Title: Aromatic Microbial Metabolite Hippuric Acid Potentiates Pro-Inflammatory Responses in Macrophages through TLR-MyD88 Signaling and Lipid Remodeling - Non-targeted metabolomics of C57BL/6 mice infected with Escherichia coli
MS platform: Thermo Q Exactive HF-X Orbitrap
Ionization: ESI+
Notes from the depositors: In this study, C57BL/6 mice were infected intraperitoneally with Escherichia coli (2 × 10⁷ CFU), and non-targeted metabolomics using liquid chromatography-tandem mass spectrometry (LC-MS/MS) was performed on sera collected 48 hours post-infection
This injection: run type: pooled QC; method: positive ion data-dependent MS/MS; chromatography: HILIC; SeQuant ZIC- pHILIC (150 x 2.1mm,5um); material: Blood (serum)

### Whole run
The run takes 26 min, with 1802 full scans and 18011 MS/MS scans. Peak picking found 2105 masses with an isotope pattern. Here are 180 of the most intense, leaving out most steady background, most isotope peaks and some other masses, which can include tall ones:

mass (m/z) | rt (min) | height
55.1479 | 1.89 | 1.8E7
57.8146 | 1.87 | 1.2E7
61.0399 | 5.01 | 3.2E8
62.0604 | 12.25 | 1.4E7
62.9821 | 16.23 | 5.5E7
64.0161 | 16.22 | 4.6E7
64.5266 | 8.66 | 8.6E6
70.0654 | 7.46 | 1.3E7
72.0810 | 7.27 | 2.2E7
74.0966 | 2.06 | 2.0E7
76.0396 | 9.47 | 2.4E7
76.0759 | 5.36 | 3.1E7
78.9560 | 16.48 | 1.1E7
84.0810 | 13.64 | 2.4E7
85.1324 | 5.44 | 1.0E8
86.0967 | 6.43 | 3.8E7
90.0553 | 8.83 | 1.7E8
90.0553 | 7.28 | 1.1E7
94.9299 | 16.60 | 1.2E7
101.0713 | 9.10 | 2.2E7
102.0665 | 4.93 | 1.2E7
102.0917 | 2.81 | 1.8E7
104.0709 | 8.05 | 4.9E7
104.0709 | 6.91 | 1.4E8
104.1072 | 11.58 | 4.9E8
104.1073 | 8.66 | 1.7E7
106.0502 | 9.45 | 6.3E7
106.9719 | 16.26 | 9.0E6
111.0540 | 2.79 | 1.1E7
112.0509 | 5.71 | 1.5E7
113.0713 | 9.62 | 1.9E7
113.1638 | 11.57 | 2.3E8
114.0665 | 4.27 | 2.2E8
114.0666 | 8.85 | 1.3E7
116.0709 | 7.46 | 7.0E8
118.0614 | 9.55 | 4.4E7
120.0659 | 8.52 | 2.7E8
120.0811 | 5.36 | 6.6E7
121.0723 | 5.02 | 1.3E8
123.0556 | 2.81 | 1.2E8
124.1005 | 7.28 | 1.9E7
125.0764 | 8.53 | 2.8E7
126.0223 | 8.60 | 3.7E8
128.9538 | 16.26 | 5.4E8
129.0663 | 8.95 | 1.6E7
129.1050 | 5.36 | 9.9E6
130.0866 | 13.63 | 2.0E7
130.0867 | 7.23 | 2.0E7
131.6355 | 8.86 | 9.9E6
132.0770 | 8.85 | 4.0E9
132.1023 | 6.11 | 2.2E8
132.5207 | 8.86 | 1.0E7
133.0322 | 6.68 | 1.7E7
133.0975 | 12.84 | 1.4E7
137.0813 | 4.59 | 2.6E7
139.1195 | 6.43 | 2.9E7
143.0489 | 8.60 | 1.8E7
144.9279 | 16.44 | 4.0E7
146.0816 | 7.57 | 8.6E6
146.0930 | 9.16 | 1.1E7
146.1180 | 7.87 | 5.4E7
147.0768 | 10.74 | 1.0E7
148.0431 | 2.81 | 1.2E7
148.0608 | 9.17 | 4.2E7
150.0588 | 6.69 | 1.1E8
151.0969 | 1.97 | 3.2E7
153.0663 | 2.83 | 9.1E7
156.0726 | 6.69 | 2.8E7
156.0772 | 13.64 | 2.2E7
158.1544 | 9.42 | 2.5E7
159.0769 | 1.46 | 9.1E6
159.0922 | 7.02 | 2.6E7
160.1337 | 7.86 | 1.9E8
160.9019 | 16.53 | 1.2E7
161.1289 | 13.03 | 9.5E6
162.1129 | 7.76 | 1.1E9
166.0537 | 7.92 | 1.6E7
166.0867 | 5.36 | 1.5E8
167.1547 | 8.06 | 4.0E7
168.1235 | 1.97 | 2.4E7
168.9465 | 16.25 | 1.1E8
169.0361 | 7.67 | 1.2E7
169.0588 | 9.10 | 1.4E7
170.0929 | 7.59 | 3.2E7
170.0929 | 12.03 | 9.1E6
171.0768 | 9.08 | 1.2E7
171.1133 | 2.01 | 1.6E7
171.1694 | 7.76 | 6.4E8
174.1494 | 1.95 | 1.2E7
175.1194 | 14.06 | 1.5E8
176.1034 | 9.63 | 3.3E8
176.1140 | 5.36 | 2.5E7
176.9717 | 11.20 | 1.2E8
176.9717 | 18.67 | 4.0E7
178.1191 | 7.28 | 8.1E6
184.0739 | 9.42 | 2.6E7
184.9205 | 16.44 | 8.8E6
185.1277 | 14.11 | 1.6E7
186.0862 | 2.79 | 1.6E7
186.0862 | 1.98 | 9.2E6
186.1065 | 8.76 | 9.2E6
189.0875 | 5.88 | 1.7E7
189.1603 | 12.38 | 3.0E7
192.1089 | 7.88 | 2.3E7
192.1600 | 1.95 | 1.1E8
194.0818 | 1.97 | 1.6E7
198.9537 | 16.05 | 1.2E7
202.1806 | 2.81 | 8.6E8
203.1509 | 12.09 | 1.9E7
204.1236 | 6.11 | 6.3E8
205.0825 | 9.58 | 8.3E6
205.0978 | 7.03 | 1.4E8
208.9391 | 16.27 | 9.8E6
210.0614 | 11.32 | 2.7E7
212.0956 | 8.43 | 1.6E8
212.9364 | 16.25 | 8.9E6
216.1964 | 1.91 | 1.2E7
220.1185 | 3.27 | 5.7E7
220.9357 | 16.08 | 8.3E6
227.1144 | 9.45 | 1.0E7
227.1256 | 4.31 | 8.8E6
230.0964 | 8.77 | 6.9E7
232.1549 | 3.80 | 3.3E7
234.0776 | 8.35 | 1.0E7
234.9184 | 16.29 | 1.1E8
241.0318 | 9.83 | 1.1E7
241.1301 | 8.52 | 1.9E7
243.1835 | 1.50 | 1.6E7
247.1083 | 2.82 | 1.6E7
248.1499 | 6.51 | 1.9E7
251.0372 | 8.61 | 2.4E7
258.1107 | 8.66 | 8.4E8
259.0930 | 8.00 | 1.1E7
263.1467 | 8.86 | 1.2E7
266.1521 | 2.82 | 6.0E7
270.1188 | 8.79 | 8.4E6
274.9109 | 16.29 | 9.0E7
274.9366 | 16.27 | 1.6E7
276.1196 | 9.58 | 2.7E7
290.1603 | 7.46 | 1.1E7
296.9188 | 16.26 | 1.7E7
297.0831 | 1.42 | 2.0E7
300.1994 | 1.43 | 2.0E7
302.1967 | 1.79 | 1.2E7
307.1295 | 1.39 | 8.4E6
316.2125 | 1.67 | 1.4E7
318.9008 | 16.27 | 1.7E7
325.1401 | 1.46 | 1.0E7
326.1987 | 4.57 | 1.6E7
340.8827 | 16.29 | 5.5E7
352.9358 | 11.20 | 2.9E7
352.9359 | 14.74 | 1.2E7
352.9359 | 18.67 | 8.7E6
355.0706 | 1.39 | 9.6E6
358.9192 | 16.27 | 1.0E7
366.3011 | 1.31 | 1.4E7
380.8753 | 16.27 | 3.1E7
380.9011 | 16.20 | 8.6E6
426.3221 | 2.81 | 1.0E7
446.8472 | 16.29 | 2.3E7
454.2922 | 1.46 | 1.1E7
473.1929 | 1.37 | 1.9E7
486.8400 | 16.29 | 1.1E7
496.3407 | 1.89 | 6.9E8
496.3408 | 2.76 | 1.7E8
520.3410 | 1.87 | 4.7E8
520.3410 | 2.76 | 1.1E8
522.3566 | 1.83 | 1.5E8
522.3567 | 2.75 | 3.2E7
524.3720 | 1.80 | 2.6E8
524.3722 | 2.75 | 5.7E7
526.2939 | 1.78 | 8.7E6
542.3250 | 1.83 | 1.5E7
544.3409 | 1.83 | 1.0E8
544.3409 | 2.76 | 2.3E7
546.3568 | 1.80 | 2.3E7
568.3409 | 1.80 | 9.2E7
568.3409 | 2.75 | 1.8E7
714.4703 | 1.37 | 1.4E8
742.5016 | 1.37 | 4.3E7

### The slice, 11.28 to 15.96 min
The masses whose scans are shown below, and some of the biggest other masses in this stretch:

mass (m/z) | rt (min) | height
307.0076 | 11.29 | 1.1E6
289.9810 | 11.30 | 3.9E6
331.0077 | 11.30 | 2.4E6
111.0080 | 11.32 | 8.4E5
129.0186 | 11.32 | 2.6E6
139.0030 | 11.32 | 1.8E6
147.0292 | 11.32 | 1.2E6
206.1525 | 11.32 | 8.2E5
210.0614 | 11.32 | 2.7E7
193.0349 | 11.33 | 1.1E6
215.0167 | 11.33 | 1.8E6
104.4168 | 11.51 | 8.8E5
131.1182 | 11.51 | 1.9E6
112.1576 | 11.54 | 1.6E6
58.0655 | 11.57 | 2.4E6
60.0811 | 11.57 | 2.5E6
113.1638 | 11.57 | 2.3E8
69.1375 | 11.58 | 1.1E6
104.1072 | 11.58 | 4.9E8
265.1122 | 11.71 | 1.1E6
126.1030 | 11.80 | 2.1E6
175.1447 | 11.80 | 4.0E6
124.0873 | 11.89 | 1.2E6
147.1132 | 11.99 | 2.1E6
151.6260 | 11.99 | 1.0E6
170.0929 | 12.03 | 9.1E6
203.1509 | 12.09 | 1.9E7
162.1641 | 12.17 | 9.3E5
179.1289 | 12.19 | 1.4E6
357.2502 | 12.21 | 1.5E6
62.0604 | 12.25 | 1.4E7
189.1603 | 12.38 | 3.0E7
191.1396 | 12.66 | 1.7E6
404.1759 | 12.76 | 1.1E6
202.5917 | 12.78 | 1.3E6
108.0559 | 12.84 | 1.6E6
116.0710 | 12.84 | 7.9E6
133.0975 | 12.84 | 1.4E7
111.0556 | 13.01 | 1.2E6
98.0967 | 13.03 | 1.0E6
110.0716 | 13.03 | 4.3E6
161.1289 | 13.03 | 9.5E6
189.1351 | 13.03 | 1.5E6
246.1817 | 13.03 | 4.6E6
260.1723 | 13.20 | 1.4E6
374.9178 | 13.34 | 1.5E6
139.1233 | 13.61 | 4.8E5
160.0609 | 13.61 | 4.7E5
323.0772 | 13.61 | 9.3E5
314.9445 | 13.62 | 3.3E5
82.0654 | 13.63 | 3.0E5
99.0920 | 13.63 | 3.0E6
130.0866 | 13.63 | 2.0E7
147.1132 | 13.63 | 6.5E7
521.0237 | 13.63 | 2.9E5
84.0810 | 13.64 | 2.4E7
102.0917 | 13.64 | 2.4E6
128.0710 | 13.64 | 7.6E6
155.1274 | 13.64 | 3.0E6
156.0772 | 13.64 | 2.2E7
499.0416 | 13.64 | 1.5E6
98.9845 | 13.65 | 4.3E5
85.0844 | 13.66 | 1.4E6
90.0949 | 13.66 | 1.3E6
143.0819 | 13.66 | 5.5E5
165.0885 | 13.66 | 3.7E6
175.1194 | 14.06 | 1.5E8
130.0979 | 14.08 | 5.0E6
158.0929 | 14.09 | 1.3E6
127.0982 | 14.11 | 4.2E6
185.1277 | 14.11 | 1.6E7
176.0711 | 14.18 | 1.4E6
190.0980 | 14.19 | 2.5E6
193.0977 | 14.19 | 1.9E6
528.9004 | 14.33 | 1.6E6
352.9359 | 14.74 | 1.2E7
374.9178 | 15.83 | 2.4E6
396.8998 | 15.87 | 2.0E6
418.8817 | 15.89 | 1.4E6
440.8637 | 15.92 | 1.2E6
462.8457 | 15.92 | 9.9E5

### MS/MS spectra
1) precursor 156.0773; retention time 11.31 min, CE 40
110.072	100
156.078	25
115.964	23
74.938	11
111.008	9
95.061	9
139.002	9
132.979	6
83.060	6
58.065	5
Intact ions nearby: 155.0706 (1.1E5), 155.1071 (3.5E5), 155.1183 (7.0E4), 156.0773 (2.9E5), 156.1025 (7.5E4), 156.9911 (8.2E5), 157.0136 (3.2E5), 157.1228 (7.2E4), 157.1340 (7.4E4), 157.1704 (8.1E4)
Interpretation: [M+H]+ of C6H9N3O2; best candidate, uncertain: histidine, NC(Cc1c[nH]cn1)C(=O)O. This spectrum alone may not be enough to confirm it.
Peak formulas, by exact mass: 156.078 precursor; 110.072 C5H8N3+ loss of CH2O2; 95.061 C5H7N2+ loss of CH3NO2; 83.060 C4H7N2+ loss of C2H3NO2; 58.065 C3H8N+ loss of C3H2N2O2
Structure candidates for C6H9N3O2 [M+H]+, most likely first: histidine, NC(Cc1c[nH]cn1)C(=O)O 0.61; other 0.39

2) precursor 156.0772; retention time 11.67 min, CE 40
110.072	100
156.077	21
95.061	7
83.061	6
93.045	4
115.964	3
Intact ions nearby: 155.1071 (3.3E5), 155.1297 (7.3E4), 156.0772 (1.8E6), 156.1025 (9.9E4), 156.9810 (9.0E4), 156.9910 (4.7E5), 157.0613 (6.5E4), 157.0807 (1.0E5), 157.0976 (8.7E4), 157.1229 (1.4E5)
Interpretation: C6H9N3O2, seen as [M+H]+. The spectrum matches histidine, NC(Cc1cnc[nH]1)C(=O)O (MSI level 2). A positional isomer or stereoisomer could give the same spectrum. Class: Carboxylic acids and derivatives.
Peak formulas, by exact mass: 156.077 precursor; 110.072 C5H8N3+ histidine immonium; 95.061 C5H7N2+ loss of CH3NO2; 93.045 C5H5N2+ loss of CH5NO2; 83.061 C4H7N2+ (*Cc1cnc[nH]1)

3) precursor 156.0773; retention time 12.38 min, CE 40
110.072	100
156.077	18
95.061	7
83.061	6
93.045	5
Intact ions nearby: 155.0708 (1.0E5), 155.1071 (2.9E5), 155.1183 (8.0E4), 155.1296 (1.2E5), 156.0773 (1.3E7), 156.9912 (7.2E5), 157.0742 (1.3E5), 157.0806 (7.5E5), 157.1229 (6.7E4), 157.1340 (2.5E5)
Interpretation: Level 2: histidine | C6H9N3O2 | [M+H]+ | NC(Cc1cnc[nH]1)C(=O)O No standard was run, so an isomer is possible. (Organic acids and derivatives > Carboxylic acids and derivatives).
Peak formulas, by exact mass: 156.077 precursor; 110.072 C5H8N3+ histidine immonium; 95.061 C5H7N2+ loss of CH3NO2; 93.045 C5H5N2+ loss of CH5NO2; 83.061 C4H7N2+ (*Cc1cnc[nH]1)

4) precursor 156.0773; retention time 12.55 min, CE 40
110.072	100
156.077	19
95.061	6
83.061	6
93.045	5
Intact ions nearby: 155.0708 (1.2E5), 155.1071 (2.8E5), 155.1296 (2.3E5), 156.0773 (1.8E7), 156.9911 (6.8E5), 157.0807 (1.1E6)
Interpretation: Putatively histidine (C6H9N3O2, [M+H]+): NC(Cc1cnc[nH]1)C(=O)O. Compound class: Carboxylic acids and derivatives.
Peak formulas, by exact mass: 156.077 precursor; 110.072 C5H8N3+ histidine immonium; 95.061 C5H7N2+ loss of CH3NO2; 93.045 C5H5N2+ loss of CH5NO2; 83.061 C4H7N2+ (*Cc1cnc[nH]1)

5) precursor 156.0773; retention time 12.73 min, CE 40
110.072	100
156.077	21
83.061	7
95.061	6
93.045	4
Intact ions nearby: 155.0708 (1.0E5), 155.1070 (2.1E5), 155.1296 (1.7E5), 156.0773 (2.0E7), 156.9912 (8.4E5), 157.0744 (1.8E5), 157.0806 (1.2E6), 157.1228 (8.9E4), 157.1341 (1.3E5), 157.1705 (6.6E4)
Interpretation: Neutral formula C6H9N3O2 ([M+H]+); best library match histidine, SMILES NC(Cc1cnc[nH]1)C(=O)O. No standard was run, so an isomer is possible. Compound class: Organic acids and derivatives / Carboxylic acids and derivatives.
Peak formulas, by exact mass: 156.077 precursor; 110.072 C5H8N3+ histidine immonium; 95.061 C5H7N2+ loss of CH3NO2; 93.045 C5H5N2+ loss of CH5NO2; 83.061 C4H7N2+ (*Cc1cnc[nH]1)

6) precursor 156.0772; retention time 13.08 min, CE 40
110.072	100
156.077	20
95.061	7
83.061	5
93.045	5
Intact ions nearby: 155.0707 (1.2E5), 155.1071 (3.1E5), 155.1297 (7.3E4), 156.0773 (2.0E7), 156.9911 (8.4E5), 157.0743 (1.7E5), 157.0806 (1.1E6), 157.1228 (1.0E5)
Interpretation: C6H9N3O2, seen as [M+H]+. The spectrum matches histidine, NC(Cc1cnc[nH]1)C(=O)O (MSI level 2).
Peak formulas, by exact mass: 156.077 precursor; 110.072 C5H8N3+ histidine immonium; 95.061 C5H7N2+ loss of CH3NO2; 93.045 C5H5N2+ loss of CH5NO2; 83.061 C4H7N2+ (*Cc1cnc[nH]1)

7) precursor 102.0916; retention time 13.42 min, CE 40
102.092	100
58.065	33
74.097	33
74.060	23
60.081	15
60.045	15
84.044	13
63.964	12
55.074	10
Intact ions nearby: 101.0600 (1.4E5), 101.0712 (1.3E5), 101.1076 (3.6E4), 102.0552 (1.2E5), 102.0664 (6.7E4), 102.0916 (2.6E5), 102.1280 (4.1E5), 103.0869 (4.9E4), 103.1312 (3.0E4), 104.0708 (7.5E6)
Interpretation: Composition C5H12NO+; not identified further. May be an in-source fragment.
Peak formulas, by exact mass: 102.092 precursor; 74.097 C4H12N+ loss of CO; 74.060 C3H8NO+ loss of C2H4; 60.081 C3H10N+ loss of C2H2O; 60.045 C2H6NO+ loss of C3H6; 58.065 C3H8N+ loss of C2H4O

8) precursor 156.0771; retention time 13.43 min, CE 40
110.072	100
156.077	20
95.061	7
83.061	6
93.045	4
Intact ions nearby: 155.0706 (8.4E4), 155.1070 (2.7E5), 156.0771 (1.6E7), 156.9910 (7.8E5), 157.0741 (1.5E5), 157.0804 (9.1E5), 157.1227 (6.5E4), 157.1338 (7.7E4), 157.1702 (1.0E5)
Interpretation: Level 2: histidine | C6H9N3O2 | [M+H]+ | NC(Cc1cnc[nH]1)C(=O)O. Belongs to Organic acids and derivatives > Carboxylic acids and derivatives.
Peak formulas, by exact mass: 156.077 precursor; 110.072 C5H8N3+ histidine immonium; 95.061 C5H7N2+ loss of CH3NO2; 93.045 C5H5N2+ loss of CH5NO2; 83.061 C4H7N2+ (*Cc1cnc[nH]1)

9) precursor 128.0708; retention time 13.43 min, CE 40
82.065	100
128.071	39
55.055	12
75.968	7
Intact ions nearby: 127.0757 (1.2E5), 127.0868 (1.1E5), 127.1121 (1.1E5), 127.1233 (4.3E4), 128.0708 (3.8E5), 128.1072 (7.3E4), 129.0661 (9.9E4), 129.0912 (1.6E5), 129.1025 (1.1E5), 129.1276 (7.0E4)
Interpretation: Likely formula C6H9NO2 ([M+H]+, ion C6H10NO2+). Likely class: Carboxylic acids and derivatives.
Peak formulas, by exact mass: 128.071 precursor; 82.065 C5H8N+ loss of CH2O2; 55.055 C4H7+ loss of C2H3NO2
Structure candidates for C6H9NO2 [M+H]+, most likely first: 2,3,4,5-tetrahydropyridine-2-carboxylic acid, O=C(O)C1CCCC=N1 0.27; 4-Methylene-proline, C=C1CNC(C(=O)O)C1 0.13; 4-methyl-2,3-dihydro-1H-pyrrole-2-carboxylic acid, CC1=CNC(C(=O)O)C1 0.06; Baikiain, O=C(O)C1CC=CCN1 0.04; other 0.50

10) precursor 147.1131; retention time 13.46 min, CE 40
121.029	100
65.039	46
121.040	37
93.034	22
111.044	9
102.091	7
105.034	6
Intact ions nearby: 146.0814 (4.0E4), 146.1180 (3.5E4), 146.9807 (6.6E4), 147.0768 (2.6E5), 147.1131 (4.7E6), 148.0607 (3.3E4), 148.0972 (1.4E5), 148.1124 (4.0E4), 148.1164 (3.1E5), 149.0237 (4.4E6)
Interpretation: Ion formula probably C6H15N2O2+. Much of the strong signal is not assigned to this ion.

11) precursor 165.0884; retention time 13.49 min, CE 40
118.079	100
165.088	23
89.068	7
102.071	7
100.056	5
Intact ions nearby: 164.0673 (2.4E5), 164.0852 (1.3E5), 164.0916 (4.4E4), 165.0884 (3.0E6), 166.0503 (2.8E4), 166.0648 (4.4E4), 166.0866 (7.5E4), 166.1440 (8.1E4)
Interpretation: Ion formula probably C8H14NaO2+. This ion alone may not settle the call. Much of the strong signal is not assigned to this ion.

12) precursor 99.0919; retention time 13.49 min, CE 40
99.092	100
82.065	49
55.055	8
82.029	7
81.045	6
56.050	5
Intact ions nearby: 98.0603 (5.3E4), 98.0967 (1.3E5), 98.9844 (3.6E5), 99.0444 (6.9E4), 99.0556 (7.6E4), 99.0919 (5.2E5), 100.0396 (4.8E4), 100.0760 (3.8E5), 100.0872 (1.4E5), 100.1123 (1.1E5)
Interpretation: Composition C5H11N2+; not identified further.
Peak formulas, by exact mass: 99.092 precursor; 82.065 C5H8N+ loss of NH3; 56.050 C3H6N+ loss of C2H5N; 55.055 C4H7+ loss of CH4N2
Structure candidates for C5H10N2 [M+H]+, most likely first: 5-aminopentanenitrile, N#CCCCCN 0.44; other 0.56

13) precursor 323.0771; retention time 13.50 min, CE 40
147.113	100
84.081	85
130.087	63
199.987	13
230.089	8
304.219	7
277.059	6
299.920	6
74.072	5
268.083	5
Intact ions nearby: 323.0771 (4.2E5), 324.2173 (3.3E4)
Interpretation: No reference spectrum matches. Formula: undetermined. Low-mass fragments fit 147.113 C6H15N2O2+, 130.087 C6H12NO2+, 84.081 C5H10N+.

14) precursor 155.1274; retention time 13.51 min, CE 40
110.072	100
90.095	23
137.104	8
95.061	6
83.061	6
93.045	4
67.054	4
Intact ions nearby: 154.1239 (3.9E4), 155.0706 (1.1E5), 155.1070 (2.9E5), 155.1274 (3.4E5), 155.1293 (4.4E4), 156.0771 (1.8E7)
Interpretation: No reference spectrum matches. Formula: undetermined. Low-mass fragments fit 83.061 C4H7N2+. The spectrum may be mixed.

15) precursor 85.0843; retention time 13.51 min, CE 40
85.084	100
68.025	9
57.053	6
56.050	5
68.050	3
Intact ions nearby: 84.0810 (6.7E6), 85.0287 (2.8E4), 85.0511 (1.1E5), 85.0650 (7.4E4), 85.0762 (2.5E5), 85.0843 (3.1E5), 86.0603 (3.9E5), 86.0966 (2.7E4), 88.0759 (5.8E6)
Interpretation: Composition C5H10N+; not identified further. The selected precursor is its M+1 isotope peak. The spectrum may be mixed.

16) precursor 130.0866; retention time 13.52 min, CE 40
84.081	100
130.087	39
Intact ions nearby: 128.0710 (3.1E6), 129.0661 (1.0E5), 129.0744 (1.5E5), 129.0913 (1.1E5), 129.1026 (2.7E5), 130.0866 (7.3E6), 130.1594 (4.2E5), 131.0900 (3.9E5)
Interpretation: [M+H]+ of C6H11NO2; best candidate, uncertain: Pipecolic acid, O=C(O)C1CCCCN1. Likely class: Carboxylic acids and derivatives.
Peak formulas, by exact mass: 130.087 precursor; 84.081 C5H10N+ loss of CH2O2
Structure candidates for C6H11NO2 [M+H]+, most likely first: Pipecolic acid, O=C(O)C1CCCCN1 0.52; other 0.48

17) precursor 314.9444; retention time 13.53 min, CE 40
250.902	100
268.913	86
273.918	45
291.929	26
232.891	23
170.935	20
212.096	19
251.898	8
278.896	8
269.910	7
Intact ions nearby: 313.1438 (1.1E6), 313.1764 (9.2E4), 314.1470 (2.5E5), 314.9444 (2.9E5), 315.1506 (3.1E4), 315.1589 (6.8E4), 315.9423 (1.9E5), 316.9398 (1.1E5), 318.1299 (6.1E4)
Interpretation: Likely inorganic or metal-containing ion.

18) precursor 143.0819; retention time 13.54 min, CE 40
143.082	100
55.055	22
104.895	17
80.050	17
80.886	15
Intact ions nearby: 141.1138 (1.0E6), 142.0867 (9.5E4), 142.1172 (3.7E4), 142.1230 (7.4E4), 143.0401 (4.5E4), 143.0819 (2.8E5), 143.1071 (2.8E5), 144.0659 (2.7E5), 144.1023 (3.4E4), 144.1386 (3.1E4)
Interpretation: Composition C6H11N2O2+; not identified further.
Peak formulas, by exact mass: 143.082 precursor; 80.050 C5H6N+ loss of CH5NO2; 55.055 C4H7+ loss of C2H4N2O2
Structure candidates for C6H10N2O2 [M+H]+, most likely first: NC1C(=O)NCC=CC1O (in silico) 0.07; 4-cyano-4-hydroxypentanamide, CC(O)(C#N)CCC(N)=O 0.03; other 0.90

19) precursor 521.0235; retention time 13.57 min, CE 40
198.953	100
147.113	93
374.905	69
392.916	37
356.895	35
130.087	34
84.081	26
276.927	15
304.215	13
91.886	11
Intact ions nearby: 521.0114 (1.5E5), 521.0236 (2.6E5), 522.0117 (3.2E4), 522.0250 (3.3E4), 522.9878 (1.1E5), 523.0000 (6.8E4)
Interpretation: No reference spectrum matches. Formula: undetermined. Low-mass fragments fit 147.113 C6H15N2O2+, 130.087 C6H12NO2+, 84.081 C5H10N+.

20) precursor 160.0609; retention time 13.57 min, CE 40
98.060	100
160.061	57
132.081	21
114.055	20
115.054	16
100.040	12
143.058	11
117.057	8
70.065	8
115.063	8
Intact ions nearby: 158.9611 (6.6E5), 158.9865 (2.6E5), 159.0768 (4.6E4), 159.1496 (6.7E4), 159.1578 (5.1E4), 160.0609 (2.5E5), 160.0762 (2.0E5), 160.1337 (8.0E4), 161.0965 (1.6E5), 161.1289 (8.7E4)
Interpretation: Composition C6H10NO4+; not identified further.
Peak formulas, by exact mass: 160.061 precursor; 114.055 C5H8NO2+ loss of CH2O2; 100.040 C4H6NO2+ loss of C2H4O2; 98.060 C5H8NO+ loss of CH2O3; 70.065 C4H8N+ loss of C2H2O4

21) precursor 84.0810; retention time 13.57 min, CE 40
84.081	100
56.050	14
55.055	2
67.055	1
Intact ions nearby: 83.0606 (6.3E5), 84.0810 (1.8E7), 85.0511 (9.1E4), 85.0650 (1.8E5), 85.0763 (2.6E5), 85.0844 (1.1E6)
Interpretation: Comes out with scan 16, whose fragments include this mass, so it may be a piece formed before the scan. Without that clue: Composition C5H10N+; not identified further.
Peak formulas, by exact mass: 84.081 precursor; 67.055 C5H7+ loss of NH3; 56.050 C3H6N+ loss of C2H4; 55.055 C4H7+ loss of CH3N
Structure candidates, most likely first: Prolinol, OCC1CCCN1 as [M+H-H2O]+ 0.08; piperidin-3-ol, OC1CCCNC1 as [M+H-H2O]+ 0.08; Tetrahydropyridine, C1=CNCCC1 as [M+H]+ 0.05; other 0.79

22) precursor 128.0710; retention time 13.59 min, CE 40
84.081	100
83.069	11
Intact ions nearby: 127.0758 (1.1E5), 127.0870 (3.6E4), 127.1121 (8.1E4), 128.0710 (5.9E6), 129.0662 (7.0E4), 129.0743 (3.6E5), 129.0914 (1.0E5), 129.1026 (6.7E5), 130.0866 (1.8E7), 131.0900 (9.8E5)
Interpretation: Ion formula probably C6H10NO2+.
Peak formulas, by exact mass: 84.081 C5H10N+ loss of CO2

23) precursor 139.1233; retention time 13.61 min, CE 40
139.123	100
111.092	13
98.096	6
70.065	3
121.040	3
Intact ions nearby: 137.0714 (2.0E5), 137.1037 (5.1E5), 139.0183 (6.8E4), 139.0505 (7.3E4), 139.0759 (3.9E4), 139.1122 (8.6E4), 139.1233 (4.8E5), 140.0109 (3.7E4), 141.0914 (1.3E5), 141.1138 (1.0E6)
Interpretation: Composition C8H15N2+; not identified further.
Peak formulas, by exact mass: 139.123 precursor; 111.092 C6H11N2+ loss of C2H4; 98.096 C6H12N+ loss of C2H3N; 70.065 C4H8N+ loss of C4H7N

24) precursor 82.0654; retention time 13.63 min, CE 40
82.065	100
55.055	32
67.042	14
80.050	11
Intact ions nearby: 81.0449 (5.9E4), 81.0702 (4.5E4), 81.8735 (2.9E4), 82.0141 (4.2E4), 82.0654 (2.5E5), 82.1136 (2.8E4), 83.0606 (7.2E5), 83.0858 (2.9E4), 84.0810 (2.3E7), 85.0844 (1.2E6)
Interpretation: Composition C5H8N+; not identified further.
Peak formulas, by exact mass: 82.065 precursor; 55.055 C4H7+ loss of HCN
Structure candidates for C5H7N [M+H]+, most likely first: 3-isocyanobut-1-ene, [C-]#[N+]C(C)C=C 0.05; pent-2-enenitrile, CCC=CC#N 0.04; 2-cyclopropylacetonitrile, N#CCC1CC1 0.04; other 0.87

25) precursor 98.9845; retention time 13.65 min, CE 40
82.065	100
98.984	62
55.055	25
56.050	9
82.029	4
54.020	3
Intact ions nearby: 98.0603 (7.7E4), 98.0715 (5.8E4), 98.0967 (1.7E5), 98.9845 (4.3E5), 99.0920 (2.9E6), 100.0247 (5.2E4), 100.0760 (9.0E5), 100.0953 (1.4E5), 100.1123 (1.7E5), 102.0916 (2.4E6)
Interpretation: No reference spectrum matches. Formula: undetermined. The spectrum may be mixed.

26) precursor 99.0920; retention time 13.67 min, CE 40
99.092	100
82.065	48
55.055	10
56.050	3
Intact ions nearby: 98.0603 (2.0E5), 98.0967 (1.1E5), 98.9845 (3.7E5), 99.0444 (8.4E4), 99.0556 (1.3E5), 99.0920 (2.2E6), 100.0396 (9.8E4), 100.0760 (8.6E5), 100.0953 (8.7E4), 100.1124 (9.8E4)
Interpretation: Composition C5H11N2+; not identified further. Likely class: Organonitrogen compounds.
Peak formulas, by exact mass: 99.092 precursor; 82.065 C5H8N+ loss of NH3; 56.050 C3H6N+ loss of C2H5N; 55.055 C4H7+ loss of CH4N2
Structure candidates for C5H10N2 [M+H]+, most likely first: 5-aminopentanenitrile, N#CCCCCN 0.44; other 0.56

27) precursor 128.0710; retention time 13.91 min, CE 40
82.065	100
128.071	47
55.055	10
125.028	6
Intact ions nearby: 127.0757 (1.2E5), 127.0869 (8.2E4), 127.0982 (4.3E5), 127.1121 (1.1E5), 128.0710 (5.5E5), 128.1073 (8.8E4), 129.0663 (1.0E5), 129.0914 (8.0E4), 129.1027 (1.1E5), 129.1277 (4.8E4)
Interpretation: Likely formula C6H9NO2 ([M+H]+, ion C6H10NO2+). Likely class: Carboxylic acids and derivatives.
Peak formulas, by exact mass: 128.071 precursor; 82.065 C5H8N+ loss of CH2O2; 55.055 C4H7+ loss of C2H3NO2
Structure candidates for C6H9NO2 [M+H]+, most likely first: 2,3,4,5-tetrahydropyridine-2-carboxylic acid, O=C(O)C1CCCC=N1 0.26; 4-Methylene-proline, C=C1CNC(C(=O)O)C1 0.12; 5-methyl-2,3-dihydro-1H-pyrrole-2-carboxylic acid, CC1=CCC(C(=O)O)N1 0.05; other 0.57

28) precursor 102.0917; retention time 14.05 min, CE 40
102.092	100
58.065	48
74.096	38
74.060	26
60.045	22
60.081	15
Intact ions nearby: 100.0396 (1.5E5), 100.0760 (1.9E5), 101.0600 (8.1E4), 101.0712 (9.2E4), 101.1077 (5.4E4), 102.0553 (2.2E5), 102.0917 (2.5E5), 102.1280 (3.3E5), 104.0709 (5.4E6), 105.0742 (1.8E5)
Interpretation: Composition C5H12NO+; not identified further. Likely class: Carboxylic acids and derivatives.
Peak formulas, by exact mass: 102.092 precursor; 74.096 C4H12N+ loss of CO; 74.060 C3H8NO+ loss of C2H4; 60.081 C3H10N+ loss of C2H2O; 60.045 C2H6NO+ loss of C3H6; 58.065 C3H8N+ loss of C2H4O

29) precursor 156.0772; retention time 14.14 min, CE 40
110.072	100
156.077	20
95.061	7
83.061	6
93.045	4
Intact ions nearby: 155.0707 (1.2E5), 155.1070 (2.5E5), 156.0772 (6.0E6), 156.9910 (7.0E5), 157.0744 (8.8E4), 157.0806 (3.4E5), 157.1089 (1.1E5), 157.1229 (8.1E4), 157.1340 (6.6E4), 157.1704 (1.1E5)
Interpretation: Neutral formula C6H9N3O2 ([M+H]+); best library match histidine, SMILES NC(Cc1cnc[nH]1)C(=O)O. No standard was run, so an isomer is possible. Belongs to Organic acids and derivatives > Carboxylic acids and derivatives.
Peak formulas, by exact mass: 156.077 precursor; 110.072 C5H8N3+ histidine immonium; 95.061 C5H7N2+ loss of CH3NO2; 93.045 C5H5N2+ loss of CH5NO2; 83.061 C4H7N2+ (*Cc1cnc[nH]1)

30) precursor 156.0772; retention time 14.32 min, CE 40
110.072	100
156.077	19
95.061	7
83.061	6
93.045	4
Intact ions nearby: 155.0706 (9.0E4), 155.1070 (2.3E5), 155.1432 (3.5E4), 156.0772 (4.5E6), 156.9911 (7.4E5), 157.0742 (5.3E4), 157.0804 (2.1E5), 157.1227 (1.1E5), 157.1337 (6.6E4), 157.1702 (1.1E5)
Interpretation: [M+H]+ of histidine (C6H9N3O2); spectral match. NC(Cc1cnc[nH]1)C(=O)O Stereochemistry is not determined.
Peak formulas, by exact mass: 156.077 precursor; 110.072 C5H8N3+ histidine immonium; 95.061 C5H7N2+ loss of CH3NO2; 93.045 C5H5N2+ loss of CH5NO2; 83.061 C4H7N2+ (*Cc1cnc[nH]1)

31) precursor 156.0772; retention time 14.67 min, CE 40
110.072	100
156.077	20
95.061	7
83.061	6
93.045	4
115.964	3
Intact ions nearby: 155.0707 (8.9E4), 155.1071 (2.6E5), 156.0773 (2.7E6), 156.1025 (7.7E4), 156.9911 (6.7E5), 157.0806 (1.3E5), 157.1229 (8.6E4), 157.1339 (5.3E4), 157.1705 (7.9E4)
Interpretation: [M+H]+ of histidine (C6H9N3O2); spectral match. NC(Cc1cnc[nH]1)C(=O)O No standard was run, so an isomer is possible.
Peak formulas, by exact mass: 156.077 precursor; 110.072 C5H8N3+ histidine immonium; 95.061 C5H7N2+ loss of CH3NO2; 93.045 C5H5N2+ loss of CH5NO2; 83.061 C4H7N2+ (*Cc1cnc[nH]1)

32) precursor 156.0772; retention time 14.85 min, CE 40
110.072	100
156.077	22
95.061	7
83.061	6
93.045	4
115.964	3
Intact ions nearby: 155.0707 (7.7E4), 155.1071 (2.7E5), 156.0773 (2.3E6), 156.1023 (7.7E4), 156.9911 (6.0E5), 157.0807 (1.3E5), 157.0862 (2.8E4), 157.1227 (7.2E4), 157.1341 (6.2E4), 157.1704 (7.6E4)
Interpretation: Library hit: histidine; C6H9N3O2; [M+H]+; NC(Cc1cnc[nH]1)C(=O)O. Belongs to Carboxylic acids and derivatives.
Peak formulas, by exact mass: 156.077 precursor; 110.072 C5H8N3+ histidine immonium; 95.061 C5H7N2+ loss of CH3NO2; 93.045 C5H5N2+ loss of CH5NO2; 83.061 C4H7N2+ (*Cc1cnc[nH]1)

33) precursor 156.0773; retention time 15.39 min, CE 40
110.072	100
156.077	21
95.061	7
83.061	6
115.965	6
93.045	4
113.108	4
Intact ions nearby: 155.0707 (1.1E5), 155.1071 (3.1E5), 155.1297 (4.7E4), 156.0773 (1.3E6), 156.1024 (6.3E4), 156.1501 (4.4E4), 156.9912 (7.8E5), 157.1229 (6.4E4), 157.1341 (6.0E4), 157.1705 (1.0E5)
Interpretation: Putatively histidine (C6H9N3O2, [M+H]+): c1ncc(CC(N)C(=O)O)[nH]1 No standard was run, so an isomer is possible. (Carboxylic acids and derivatives).
Peak formulas, by exact mass: 156.077 precursor; 110.072 C5H8N3+ histidine immonium; 95.061 C5H7N2+ loss of CH3NO2; 93.045 C5H5N2+ loss of CH5NO2; 83.061 C4H7N2+ (*Cc1cnc[nH]1)

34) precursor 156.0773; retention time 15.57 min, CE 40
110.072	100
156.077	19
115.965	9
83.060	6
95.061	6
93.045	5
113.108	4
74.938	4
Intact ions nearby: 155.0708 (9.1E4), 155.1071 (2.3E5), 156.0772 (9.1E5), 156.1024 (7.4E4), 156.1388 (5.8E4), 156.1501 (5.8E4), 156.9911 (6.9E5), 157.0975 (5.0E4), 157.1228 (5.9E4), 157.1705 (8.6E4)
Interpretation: C6H9N3O2, seen as [M+H]+. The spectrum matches histidine, NC(Cc1cnc[nH]1)C(=O)O (MSI level 2). Compound class: Organic acids and derivatives / Carboxylic acids and derivatives.
Peak formulas, by exact mass: 156.077 precursor; 110.072 C5H8N3+ histidine immonium; 95.061 C5H7N2+ loss of CH3NO2; 93.045 C5H5N2+ loss of CH5NO2; 83.060 C4H7N2+ (*Cc1cnc[nH]1)

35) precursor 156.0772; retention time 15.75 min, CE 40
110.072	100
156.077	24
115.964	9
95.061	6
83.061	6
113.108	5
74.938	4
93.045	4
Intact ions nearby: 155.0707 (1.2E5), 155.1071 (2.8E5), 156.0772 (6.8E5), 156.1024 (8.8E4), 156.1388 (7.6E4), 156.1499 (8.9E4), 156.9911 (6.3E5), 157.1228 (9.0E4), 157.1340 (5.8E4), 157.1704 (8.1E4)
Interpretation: Putatively histidine (C6H9N3O2, [M+H]+): NC(Cc1cnc[nH]1)C(=O)O No standard was run, so an isomer is possible. (Organic acids and derivatives / Carboxylic acids and derivatives).
Peak formulas, by exact mass: 156.077 precursor; 110.072 C5H8N3+ histidine immonium; 95.061 C5H7N2+ loss of CH3NO2; 93.045 C5H5N2+ loss of CH5NO2; 83.061 C4H7N2+ (*Cc1cnc[nH]1)

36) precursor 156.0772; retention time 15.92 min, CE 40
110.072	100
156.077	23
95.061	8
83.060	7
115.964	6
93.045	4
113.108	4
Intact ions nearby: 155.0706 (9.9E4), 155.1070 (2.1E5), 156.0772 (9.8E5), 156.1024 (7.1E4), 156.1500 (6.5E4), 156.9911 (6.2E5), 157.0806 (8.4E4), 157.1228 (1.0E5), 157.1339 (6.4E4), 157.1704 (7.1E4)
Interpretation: [M+H]+, C6H9N3O2, C(N)(Cc1cnc[nH]1)C(=O)O, histidine [level 2] No standard was run, so an isomer is possible. (Organic acids and derivatives > Carboxylic acids and derivatives).
Peak formulas, by exact mass: 156.077 precursor; 110.072 C5H8N3+ histidine immonium; 95.061 C5H7N2+ loss of CH3NO2; 93.045 C5H5N2+ loss of CH5NO2; 83.060 C4H7N2+ (*Cc1cnc[nH]1)

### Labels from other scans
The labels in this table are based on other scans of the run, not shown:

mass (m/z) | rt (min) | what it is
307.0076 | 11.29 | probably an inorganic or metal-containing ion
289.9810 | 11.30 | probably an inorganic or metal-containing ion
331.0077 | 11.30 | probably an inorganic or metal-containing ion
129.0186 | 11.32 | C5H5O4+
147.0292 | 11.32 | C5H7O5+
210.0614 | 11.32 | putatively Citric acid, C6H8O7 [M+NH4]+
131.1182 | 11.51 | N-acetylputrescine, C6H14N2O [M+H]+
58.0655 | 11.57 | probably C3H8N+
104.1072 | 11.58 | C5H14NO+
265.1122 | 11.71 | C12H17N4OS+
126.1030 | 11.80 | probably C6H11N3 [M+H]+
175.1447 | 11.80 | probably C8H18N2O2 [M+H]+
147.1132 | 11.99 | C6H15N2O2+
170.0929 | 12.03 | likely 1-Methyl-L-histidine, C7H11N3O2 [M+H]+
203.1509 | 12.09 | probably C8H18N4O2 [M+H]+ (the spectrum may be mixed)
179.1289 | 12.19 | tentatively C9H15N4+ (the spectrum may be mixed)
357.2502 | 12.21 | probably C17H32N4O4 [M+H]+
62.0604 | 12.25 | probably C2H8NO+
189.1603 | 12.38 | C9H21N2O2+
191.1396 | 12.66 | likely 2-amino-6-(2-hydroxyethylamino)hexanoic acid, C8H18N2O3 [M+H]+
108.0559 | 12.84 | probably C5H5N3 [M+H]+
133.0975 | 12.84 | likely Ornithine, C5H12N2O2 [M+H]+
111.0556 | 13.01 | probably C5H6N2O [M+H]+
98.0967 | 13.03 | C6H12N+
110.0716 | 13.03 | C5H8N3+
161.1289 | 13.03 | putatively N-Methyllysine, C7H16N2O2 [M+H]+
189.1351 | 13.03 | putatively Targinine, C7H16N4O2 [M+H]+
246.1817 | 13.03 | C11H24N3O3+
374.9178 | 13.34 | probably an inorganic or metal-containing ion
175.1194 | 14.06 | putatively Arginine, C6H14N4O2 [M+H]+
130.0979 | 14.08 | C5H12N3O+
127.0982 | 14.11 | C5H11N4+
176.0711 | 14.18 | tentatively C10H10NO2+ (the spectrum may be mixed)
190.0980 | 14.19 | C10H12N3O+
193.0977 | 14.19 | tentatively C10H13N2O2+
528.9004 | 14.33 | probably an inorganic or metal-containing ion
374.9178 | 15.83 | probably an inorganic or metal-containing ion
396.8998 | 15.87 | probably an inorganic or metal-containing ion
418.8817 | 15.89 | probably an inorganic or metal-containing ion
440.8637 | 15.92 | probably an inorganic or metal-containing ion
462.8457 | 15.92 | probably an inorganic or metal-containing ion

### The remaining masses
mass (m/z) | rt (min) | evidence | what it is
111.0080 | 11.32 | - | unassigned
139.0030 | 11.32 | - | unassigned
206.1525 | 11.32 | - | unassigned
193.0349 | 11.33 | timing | probably [M+H]+ of the molecule that gives 210.0614 (putatively Citric acid)
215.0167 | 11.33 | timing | probably [M+Na]+ of the molecule that gives 210.0614 (putatively Citric acid)
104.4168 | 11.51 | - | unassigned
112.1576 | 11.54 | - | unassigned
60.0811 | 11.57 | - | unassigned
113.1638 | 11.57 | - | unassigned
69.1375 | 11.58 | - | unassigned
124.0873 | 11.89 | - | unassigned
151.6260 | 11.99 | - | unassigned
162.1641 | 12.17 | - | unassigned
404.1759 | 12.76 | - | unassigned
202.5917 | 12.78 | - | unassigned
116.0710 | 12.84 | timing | probably [M+H-NH3]+ of the molecule that gives 133.0975 (likely Ornithine)
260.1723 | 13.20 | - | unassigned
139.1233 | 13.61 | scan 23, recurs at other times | C8H15N2+ (perhaps background, or a peak's tail)
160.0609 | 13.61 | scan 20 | C6H10NO4+
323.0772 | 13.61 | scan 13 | unassigned
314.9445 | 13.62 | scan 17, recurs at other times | probably an inorganic or metal-containing ion (perhaps background, or a peak's tail)
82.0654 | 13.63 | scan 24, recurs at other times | C5H8N+ (perhaps background, or a peak's tail)
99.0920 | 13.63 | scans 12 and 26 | C5H11N2+
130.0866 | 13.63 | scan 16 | tentatively Pipecolic acid, C6H11NO2 [M+H]+
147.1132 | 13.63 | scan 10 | tentatively C6H15N2O2+ (the spectrum may be mixed)
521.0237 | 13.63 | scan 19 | unassigned
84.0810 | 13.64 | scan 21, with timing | C5H10N+, probably an in-source fragment of the molecule that gives 130.0866 (tentatively Pipecolic acid)
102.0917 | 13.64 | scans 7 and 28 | C5H12NO+
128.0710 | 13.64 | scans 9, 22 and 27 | probably C6H9NO2 [M+H]+
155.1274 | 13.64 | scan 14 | unassigned
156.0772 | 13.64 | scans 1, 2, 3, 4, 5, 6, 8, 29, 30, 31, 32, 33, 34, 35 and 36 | putatively histidine, C6H9N3O2 [M+H]+
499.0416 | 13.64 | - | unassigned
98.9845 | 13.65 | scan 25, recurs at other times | unassigned (perhaps background, or a peak's tail)
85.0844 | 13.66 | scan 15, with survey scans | probably an isotope peak of 84.0810
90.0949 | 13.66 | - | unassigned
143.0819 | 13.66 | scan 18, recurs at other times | C6H11N2O2+ (perhaps background, or a peak's tail)
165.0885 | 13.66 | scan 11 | tentatively C8H14NaO2+ (the spectrum may be mixed)
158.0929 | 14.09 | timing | probably [M+H-NH3]+ of the molecule that gives 175.1194 (putatively Arginine)
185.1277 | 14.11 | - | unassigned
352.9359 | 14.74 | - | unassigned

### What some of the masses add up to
- At 11.32 min, 3 masses probably come from one molecule, putatively Citric acid (C6H8O7): 210.0614 [M+NH4]+, 193.0349 [M+H]+ and 215.0167 [M+Na]+.
- At 12.84 min, 2 masses probably come from one molecule, likely Ornithine (C5H12N2O2): 133.0975 [M+H]+ and 116.0710 [M+H-NH3]+.
- At 13.63 min, 2 masses probably come from one molecule, tentatively Pipecolic acid (C6H11NO2): 130.0866 [M+H]+ and 84.0810 fragment.
- At 14.06 min, 2 masses probably come from one molecule, putatively Arginine (C6H14N4O2): 175.1194 [M+H]+ and 158.0929 [M+H-NH3]+.